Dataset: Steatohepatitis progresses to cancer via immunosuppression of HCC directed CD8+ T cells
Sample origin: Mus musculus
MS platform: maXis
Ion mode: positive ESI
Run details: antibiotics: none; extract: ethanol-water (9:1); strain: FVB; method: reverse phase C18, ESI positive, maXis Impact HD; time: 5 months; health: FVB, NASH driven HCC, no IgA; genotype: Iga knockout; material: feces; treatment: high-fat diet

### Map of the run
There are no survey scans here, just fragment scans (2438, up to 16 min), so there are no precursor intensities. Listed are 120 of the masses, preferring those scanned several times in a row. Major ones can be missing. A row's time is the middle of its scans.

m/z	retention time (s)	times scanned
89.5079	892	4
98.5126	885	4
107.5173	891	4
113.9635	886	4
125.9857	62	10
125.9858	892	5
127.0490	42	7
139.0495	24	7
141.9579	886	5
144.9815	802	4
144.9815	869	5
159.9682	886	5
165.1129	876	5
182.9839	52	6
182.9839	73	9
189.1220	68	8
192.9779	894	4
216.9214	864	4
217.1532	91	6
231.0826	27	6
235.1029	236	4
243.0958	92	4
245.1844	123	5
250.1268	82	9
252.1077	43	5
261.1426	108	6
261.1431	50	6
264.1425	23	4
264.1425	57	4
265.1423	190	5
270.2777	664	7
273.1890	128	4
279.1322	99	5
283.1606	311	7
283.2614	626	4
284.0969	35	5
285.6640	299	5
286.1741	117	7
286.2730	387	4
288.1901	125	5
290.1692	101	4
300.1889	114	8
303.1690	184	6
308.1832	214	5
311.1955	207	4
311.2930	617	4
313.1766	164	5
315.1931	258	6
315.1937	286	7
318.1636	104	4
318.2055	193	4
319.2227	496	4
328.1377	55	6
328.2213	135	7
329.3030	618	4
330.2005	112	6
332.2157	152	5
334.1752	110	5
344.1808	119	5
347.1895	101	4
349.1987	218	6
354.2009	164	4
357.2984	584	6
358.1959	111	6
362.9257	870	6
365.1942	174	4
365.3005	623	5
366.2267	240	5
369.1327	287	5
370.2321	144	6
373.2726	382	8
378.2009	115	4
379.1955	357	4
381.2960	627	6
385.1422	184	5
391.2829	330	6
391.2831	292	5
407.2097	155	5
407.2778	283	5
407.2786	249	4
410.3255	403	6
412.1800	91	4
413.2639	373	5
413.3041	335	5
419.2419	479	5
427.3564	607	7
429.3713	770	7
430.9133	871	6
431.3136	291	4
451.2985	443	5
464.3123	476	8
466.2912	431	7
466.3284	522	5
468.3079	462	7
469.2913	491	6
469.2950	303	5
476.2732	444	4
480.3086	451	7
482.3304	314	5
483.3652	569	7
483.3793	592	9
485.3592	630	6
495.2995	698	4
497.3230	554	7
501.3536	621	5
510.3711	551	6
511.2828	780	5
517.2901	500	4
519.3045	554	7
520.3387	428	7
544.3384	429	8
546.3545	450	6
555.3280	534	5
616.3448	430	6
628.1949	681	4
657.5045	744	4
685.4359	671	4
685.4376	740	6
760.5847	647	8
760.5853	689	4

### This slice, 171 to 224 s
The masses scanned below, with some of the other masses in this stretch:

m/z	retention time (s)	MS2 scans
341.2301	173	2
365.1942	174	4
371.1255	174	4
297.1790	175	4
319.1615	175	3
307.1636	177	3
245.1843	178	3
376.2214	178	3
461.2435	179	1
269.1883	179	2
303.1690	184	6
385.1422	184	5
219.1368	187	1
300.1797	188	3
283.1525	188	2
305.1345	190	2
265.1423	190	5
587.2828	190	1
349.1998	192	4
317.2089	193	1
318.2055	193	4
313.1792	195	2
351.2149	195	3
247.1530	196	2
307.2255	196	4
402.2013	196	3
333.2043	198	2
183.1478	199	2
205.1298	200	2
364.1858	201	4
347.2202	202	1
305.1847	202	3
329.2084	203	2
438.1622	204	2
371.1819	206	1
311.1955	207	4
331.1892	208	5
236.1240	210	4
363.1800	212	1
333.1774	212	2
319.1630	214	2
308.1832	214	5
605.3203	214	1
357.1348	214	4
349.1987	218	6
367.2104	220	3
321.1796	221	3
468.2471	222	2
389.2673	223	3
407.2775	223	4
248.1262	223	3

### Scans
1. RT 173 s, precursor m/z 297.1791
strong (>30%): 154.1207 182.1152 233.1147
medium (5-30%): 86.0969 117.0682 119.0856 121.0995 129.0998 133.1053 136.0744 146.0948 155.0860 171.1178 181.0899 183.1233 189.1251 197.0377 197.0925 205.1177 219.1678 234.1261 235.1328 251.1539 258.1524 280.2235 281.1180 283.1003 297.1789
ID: Ion formula probably C15H25N2O4+. This scan alone may not settle the call.
Assigned peaks:
  297.1789 = precursor
  235.1328 = C14H19O3+ (loss of CH6N2O)
  233.1147 = C14H17O3+
  205.1177 = C8H17N2O4+ (loss of C7H8)
  197.0925 = C9H13N2O3+
  189.1251 = C13H17O+
  182.1152 = C10H16NO2+
  171.1178 = C13H15+
  155.0860 = C12H11+
  154.1207 = C9H16NO+
  146.0948 = C10H12N+
  136.0744 = C8H10NO+
  121.0995 = C9H13+
  119.0856 = C9H11+
  117.0682 = C9H9+
  86.0969 = C5H12N+

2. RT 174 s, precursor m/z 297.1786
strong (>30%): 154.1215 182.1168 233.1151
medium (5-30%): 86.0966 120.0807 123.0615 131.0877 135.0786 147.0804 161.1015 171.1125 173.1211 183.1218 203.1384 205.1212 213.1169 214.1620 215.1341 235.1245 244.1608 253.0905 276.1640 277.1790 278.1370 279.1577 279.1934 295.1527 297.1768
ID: Ion formula probably C15H25N2O4+. This scan alone may not settle the call.
Assigned peaks:
  297.1768 = precursor
  233.1151 = C14H17O3+
  205.1212 = C13H17O2+ (loss of C2H8N2O2)
  203.1384 = C9H19N2O3+ (loss of C6H6O)
  182.1168 = C10H16NO2+
  171.1125 = C8H15N2O2+
  154.1215 = C9H16NO+
  147.0804 = C10H11O+
  135.0786 = C9H11O+
  120.0807 = C8H10N+
  86.0966 = C5H12N+

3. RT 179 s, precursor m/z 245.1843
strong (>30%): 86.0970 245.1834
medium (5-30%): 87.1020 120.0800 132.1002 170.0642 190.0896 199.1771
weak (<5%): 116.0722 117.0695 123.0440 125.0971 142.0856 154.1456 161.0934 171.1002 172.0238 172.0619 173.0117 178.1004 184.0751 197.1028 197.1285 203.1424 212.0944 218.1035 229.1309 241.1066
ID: C12H25N2O3+; most likely C12H24N2O3 as [M+H]+. No structure assigned. Class: Carboxylic acids and derivatives.
Assigned peaks:
  245.1834 = precursor
  132.1002 = C6H14NO2+
  120.0800 = C8H10N+
  86.0970 = C5H12N+
Ranked candidates for C12H24N2O3 [M+H]+:
  0.26 Leucylleucine, CC(C)CC(N)C(=O)NC(CC(C)C)C(=O)O
  0.11 H-Leu-Ile-OH, CCC(C)C(NC(=O)C(N)CC(C)C)C(=O)O
  0.06 H-Ile-Leu-OH, CCC(C)C(N)C(=O)NC(CC(C)C)C(=O)O
  0.57 none of these

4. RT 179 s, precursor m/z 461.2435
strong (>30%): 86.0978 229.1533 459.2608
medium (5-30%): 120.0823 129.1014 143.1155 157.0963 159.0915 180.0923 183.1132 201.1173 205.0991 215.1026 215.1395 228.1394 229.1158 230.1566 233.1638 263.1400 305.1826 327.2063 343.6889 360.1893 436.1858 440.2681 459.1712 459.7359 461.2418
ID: C20H37N4O6S+; most likely C20H36N4O6S as [M+H]+. No structure assigned. Class: Carboxylic acids and derivatives. This scan alone may not settle the call.
Assigned peaks:
  461.2418 = precursor
  360.1893 = C19H26N3O4+
  233.1638 = C14H21N2O+
  229.1533 = C11H21N2O3+
  215.1395 = C10H19N2O3+
  215.1026 = C9H15N2O4+
  201.1173 = C8H17N4S+
  183.1132 = C9H15N2O2+
  159.0915 = C10H11N2+
  157.0963 = C7H13N2O2+
  129.1014 = C6H13N2O+
  120.0823 = C5H14NS+
  86.0978 = C5H12N+
Ranked candidates for C20H36N4O6S [M+H]+:
  0.11 CCC(C)C(NC(=O)C1CCCN1C(=O)C(CCSC)NC(=O)C(N)C(C)O)C(=O)O (in silico)
  0.05 CSCCC(NC(=O)C(N)C(C)O)C(=O)N1CCCC1C(=O)NC(CC(C)C)C(=O)O (in silico)
  0.84 none of these

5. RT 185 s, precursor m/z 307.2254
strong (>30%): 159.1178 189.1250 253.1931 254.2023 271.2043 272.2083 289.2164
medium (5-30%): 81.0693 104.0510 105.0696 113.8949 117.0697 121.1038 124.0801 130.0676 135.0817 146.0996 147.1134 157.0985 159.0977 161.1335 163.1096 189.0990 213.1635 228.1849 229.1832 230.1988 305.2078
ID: Ion formula C19H31O3+; adduct and structure open.
Assigned peaks:
  289.2164 = C19H29O2+ (loss of H2O)
  271.2043 = C19H27O+ (loss of 2 H2O)
  253.1931 = C19H25+ (loss of 3 H2O)
  213.1635 = C16H21+
  189.1250 = C13H17O+
  163.1096 = C11H15O+
  161.1335 = C12H17+
  159.1178 = C12H15+
  117.0697 = C9H9+
  105.0696 = C8H9+
  81.0693 = C6H9+
Ranked candidates for C19H30O3 [M+H]+:
  0.33 CC12CC(O)C3C(CCC4CC(O)CCC43C)C1CCC2=O
  0.09 3beta,7alpha-dihydroxy-5alpha-androstan-17-one, CC12CCC3C(C(O)CC4CC(O)CCC43C)C1CCC2=O
  0.08 CC12CCC3C(CCC4C(O)C(O)CCC43C)C1CCC2=O
  0.50 none of these

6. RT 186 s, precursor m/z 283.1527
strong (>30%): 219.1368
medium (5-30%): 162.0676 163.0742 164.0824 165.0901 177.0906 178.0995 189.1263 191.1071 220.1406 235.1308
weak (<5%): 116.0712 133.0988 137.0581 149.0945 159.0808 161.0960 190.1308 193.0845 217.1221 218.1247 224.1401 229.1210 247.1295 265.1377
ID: C15H23O5+; most likely C15H22O5 as [M+H]+. No structure assigned.
Assigned peaks:
  235.1308 = C14H19O3+ (loss of CH4O2)
  219.1368 = C14H19O2+ (loss of CH2O2 + H2O)
  217.1221 = C14H17O2+
  193.0845 = C11H13O3+ (loss of C4H10O2)
  191.1071 = C12H15O2+ (loss of C3H8O3)
  189.1263 = C13H17O+ (loss of C2H6O4)
  177.0906 = C11H13O2+
  165.0901 = C10H13O2+
  163.0742 = C10H11O2+
  137.0581 = C8H9O2+

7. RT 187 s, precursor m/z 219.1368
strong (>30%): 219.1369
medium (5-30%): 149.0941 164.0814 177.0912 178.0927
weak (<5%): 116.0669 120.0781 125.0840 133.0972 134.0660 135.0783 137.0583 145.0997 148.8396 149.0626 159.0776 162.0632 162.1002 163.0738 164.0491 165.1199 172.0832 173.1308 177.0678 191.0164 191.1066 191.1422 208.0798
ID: Ion formula C14H19O2+; adduct and structure open.
Assigned peaks:
  219.1369 = precursor
  191.1422 = C13H19O+ (loss of CO)
  191.1066 = C12H15O2+ (loss of C2H4)
  177.0912 = C11H13O2+ (loss of C3H6)
  173.1308 = C13H17+ (loss of CH2O2)
  163.0738 = C10H11O2+ (loss of C4H8)
  149.0941 = C10H13O+ (loss of C4H6O)
  145.0997 = C11H13+ (loss of C3H6O2)
  137.0583 = C8H9O2+ (loss of C6H10)

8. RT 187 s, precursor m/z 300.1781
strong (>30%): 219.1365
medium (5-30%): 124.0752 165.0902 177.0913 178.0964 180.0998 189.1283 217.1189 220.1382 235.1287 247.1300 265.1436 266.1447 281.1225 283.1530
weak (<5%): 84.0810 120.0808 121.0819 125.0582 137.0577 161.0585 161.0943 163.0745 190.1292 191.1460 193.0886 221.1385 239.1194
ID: Elutes with scan 6, and the two masses fit one molecule, C15H22O5, as [M+H]+ there and [M+NH4]+ here. That would make the ion C15H26NO5+.
Assigned peaks:
  283.1530 = C15H23O5+ (loss of NH3)
  265.1436 = C15H21O4+ (loss of H2O + NH3)
  247.1300 = C15H19O3+ (loss of 2 H2O + NH3)
  219.1365 = C14H19O2+
  189.1283 = C13H17O+
  180.0998 = C10H14NO2+
  165.0902 = C10H13O2+
  137.0577 = C8H9O2+

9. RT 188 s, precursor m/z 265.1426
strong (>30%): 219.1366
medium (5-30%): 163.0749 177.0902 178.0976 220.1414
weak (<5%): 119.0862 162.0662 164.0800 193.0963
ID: Elutes with scan 6, and together they fit one molecule, C15H22O5, as [M+H]+ there and [M+H-H2O]+ here. That would make the ion C15H21O4+.
Assigned peaks:
  219.1366 = C14H19O2+ (loss of CH2O2)
  177.0902 = C11H13O2+ (loss of C4H8O2)
  163.0749 = C10H11O2+

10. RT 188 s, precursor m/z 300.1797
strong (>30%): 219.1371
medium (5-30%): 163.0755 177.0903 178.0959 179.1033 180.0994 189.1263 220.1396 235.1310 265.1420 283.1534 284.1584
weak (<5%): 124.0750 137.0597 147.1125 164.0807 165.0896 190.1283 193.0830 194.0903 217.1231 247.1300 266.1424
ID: Comes out with scan 6, and together they fit one molecule, C15H22O5, as [M+H]+ there and [M+NH4]+ here. The ion is then C15H26NO5+.
Assigned peaks:
  283.1534 = C15H23O5+ (loss of NH3)
  265.1420 = C15H21O4+ (loss of H2O + NH3)
  235.1310 = C14H19O3+
  219.1371 = C14H19O2+
  217.1231 = C14H17O2+
  189.1263 = C13H17O+
  165.0896 = C10H13O2+
  163.0755 = C10H11O2+

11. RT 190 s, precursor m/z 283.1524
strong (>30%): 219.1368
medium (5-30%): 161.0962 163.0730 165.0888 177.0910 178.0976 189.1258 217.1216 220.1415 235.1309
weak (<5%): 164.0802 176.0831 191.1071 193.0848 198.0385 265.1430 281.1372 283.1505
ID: Ion formula C15H23O5+; adduct and structure open.
Assigned peaks:
  283.1505 = precursor
  265.1430 = C15H21O4+ (loss of H2O)
  235.1309 = C14H19O3+ (loss of CH4O2)
  219.1368 = C14H19O2+ (loss of CH2O2 + H2O)
  217.1216 = C14H17O2+
  191.1071 = C12H15O2+ (loss of C3H8O3)
  189.1258 = C13H17O+ (loss of C2H6O4)
  177.0910 = C11H13O2+
  165.0888 = C10H13O2+
  161.0962 = C11H13O+

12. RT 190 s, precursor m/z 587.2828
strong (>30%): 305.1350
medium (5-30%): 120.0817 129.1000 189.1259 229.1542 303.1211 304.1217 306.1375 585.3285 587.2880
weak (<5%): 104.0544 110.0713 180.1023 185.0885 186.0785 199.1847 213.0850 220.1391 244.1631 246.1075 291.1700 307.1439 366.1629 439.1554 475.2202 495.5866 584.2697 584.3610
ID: Comes out with scan 6, and together they fit one molecule, C15H22O5, as [M+H]+ there and [2M+Na]+ here. The ion is then C30H44NaO10+.
Assigned peaks:
  229.1542 = C14H22NaO+

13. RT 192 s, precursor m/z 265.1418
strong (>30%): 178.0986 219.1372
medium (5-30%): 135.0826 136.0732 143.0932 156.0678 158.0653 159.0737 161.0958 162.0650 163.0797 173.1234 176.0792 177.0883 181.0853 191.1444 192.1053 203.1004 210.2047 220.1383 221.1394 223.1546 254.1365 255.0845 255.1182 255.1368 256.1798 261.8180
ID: Comes out with scan 6, and the two masses fit one molecule, C15H22O5, as [M+H]+ there and [M+H-H2O]+ here. The ion is then C15H21O4+.
Assigned peaks:
  219.1372 = C14H19O2+ (loss of CH2O2)
  181.0853 = C10H13O3+ (loss of C5H8O)
  161.0958 = C11H13O+

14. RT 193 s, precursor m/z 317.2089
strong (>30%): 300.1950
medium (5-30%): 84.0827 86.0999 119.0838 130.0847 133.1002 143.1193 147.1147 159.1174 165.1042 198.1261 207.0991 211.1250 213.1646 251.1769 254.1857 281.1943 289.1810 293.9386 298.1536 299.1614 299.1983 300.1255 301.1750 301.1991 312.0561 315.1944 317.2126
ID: Ion formula C20H29O3+; adduct and structure open. This scan alone may not settle the call. Much of the strong signal is not assigned to this ion.

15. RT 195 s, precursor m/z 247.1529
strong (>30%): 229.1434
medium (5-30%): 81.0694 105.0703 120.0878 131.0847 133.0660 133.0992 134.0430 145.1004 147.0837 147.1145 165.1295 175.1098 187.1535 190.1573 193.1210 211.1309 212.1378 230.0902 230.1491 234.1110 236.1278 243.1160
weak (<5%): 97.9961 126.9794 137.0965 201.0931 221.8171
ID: C12H23O5+; most likely C12H22O5 as [M+H]+. No structure assigned.
Assigned peaks:
  229.1434 = C12H21O4+ (loss of H2O)
  211.1309 = C12H19O3+ (loss of 2 H2O)
  193.1210 = C12H17O2+ (loss of 3 H2O)
  175.1098 = C12H15O+
  145.1004 = C11H13+
  137.0965 = C9H13O+
  133.0992 = C10H13+
  133.0660 = C9H9O+
  131.0847 = C10H11+
  105.0703 = C8H9+
  81.0694 = C6H9+

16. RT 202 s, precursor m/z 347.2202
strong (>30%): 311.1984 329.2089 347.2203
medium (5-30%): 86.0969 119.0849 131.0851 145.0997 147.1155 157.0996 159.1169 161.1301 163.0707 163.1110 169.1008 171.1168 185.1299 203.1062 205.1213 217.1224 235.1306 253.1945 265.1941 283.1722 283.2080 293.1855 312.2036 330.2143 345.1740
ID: C21H31O4+; most likely C21H30O4 as [M+H]+. No structure assigned.
Assigned peaks:
  347.2203 = precursor
  329.2089 = C21H29O3+ (loss of H2O)
  311.1984 = C21H27O2+ (loss of 2 H2O)
  265.1941 = C20H25+
  253.1945 = C19H25+ (loss of C2H6O4)
  235.1306 = C14H19O3+
  217.1224 = C14H17O2+
  205.1213 = C13H17O2+
  203.1062 = C13H15O2+
  171.1168 = C13H15+
  169.1008 = C13H13+
  163.1110 = C11H15O+
  159.1169 = C12H15+
  157.0996 = C12H13+
  147.1155 = C11H15+
  145.0997 = C11H13+
  131.0851 = C10H11+
  119.0849 = C9H11+
Ranked candidates:
  0.23 CC12CCC(O)CC1=CCC1C2CCC2(C)C1CC1OC12C(=O)CO as [M+H]+
  0.10 CC12CCC(O)CC1=CCC1C2CCC2(C)C3C4COC12OC3CO4 as [M+H]+
  0.04 3a,11b,21-Trihydroxy-20-oxo-5b-pregnan-18-al, CC12CCC(O)CC1CCC1C2C(O)CC2(C=O)C(C(=O)CO)CCC12 as [M+H-H2O]+
  0.63 none of these

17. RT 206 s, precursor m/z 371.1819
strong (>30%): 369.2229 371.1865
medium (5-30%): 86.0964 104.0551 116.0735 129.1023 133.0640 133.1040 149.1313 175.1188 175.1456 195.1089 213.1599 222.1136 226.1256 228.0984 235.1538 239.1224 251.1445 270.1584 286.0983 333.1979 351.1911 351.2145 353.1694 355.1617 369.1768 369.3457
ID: Precursor loses H2O to 353.1694. Low-mass fragments fit 86.0964 C5H12N+. Often a marker: 86.0964 (leucine or isoleucine immonium); isomers are possible. Formula: undetermined. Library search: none.

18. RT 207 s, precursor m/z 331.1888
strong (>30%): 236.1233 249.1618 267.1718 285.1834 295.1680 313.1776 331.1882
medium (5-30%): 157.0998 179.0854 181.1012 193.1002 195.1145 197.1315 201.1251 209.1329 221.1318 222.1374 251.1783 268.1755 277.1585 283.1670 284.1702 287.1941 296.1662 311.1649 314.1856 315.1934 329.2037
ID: Ion formula C20H27O4+; adduct and structure open.
Assigned peaks:
  331.1882 = precursor
  313.1776 = C20H25O3+ (loss of H2O)
  295.1680 = C20H23O2+ (loss of 2 H2O)
  285.1834 = C19H25O2+ (loss of CH2O2)
  283.1670 = C19H23O2+ (loss of CH4O2)
  277.1585 = C20H21O+ (loss of 3 H2O)
  267.1718 = C19H23O+ (loss of CH2O2 + H2O)
  251.1783 = C19H23+ (loss of CH4O4)
  249.1618 = C19H21+
  221.1318 = C17H17+
  209.1329 = C16H17+
  201.1251 = C14H17O+
  197.1315 = C15H17+
  195.1145 = C15H15+
  181.1012 = C14H13+
  179.0854 = C14H11+
  157.0998 = C12H13+

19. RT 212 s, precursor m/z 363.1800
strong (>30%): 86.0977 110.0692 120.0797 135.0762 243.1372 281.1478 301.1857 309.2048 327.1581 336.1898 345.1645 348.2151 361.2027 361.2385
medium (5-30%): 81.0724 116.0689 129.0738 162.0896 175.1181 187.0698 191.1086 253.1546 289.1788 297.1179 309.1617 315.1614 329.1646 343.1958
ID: Precursor loses 2 H2O to 327.1581, C2H2O3 to 289.1788. Low-mass fragments fit 116.0689 C5H10NO2+, 86.0977 C5H12N+. Often a marker: 86.0977 (leucine or isoleucine immonium); isomers are possible. Formula: undetermined. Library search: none.

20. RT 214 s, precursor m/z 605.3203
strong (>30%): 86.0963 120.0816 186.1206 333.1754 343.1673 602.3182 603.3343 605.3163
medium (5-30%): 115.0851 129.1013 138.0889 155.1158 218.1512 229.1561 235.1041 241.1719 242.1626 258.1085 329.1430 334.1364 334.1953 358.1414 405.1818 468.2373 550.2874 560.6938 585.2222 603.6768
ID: Low-mass fragments fit 115.0851 C5H11N2O+, 86.0963 C5H12N+. Often a marker: 86.0963 (leucine or isoleucine immonium); isomers are possible. Formula: undetermined. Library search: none.

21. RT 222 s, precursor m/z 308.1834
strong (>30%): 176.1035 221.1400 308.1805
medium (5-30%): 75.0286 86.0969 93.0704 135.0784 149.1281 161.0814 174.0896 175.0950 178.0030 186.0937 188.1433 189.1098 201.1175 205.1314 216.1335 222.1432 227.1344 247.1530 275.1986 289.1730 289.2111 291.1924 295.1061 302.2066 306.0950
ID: Low-mass fragments fit 93.0704 C7H9+, 86.0969 C5H12N+. Often a marker: 86.0969 (leucine or isoleucine immonium); isomers are possible. Ranked ion formulas (unconfirmed): C17H26NO4+, score 0.50. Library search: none.

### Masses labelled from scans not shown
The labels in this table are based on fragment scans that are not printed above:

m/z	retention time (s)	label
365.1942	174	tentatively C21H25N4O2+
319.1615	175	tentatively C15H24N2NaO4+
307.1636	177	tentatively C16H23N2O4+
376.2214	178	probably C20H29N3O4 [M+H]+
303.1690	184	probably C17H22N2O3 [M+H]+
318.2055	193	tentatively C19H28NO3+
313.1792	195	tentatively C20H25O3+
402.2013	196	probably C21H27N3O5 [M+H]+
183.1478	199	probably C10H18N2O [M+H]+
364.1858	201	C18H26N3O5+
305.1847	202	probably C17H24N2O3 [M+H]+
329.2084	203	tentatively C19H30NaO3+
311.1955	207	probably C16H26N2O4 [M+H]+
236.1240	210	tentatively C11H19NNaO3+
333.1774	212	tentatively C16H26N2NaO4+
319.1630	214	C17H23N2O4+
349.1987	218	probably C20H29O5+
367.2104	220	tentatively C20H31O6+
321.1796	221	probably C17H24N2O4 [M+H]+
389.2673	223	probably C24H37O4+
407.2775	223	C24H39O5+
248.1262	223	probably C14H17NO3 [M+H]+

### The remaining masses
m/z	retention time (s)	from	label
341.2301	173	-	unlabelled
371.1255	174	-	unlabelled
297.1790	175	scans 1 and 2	tentatively C15H25N2O4+
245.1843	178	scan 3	probably C12H24N2O3 [M+H]+
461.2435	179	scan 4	probably C20H36N4O6S [M+H]+
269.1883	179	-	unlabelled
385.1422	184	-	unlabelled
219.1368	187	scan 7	C14H19O2+
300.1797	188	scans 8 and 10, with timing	probably [M+NH4]+ of the molecule that gives 283.1525 (C15H22O5)
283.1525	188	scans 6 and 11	probably C15H22O5 [M+H]+
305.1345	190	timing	probably [M+Na]+ of the molecule that gives 283.1525 (C15H22O5)
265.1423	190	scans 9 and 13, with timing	probably [M+H-H2O]+ of the molecule that gives 283.1525 (C15H22O5)
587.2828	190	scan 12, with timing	probably [2M+Na]+ of the molecule that gives 283.1525 (C15H22O5)
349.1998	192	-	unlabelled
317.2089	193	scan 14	probably C20H29O3+ (the spectrum may be mixed)
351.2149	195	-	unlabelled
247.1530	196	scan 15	probably C12H22O5 [M+H]+
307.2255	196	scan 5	C19H31O3+
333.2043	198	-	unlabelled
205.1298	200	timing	probably [M+Na]+ of the molecule that gives 183.1478 (C10H18N2O)
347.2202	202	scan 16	probably C21H30O4 [M+H]+
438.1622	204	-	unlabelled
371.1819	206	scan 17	unlabelled
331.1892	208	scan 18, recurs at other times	C20H27O4+ (perhaps background, or a peak's tail)
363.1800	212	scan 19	unlabelled
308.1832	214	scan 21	unlabelled
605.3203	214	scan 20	unlabelled
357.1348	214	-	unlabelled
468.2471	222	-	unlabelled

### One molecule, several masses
- At 188 s, 5 masses probably come from one molecule, C15H22O5: 283.1525 [M+H]+, 305.1345 [M+Na]+, 300.1797 [M+NH4]+, 265.1423 [M+H-H2O]+ and 587.2828 [2M+Na]+.
- At 199 s, 2 masses probably come from one molecule, C10H18N2O: 183.1478 [M+H]+ and 205.1298 [M+Na]+.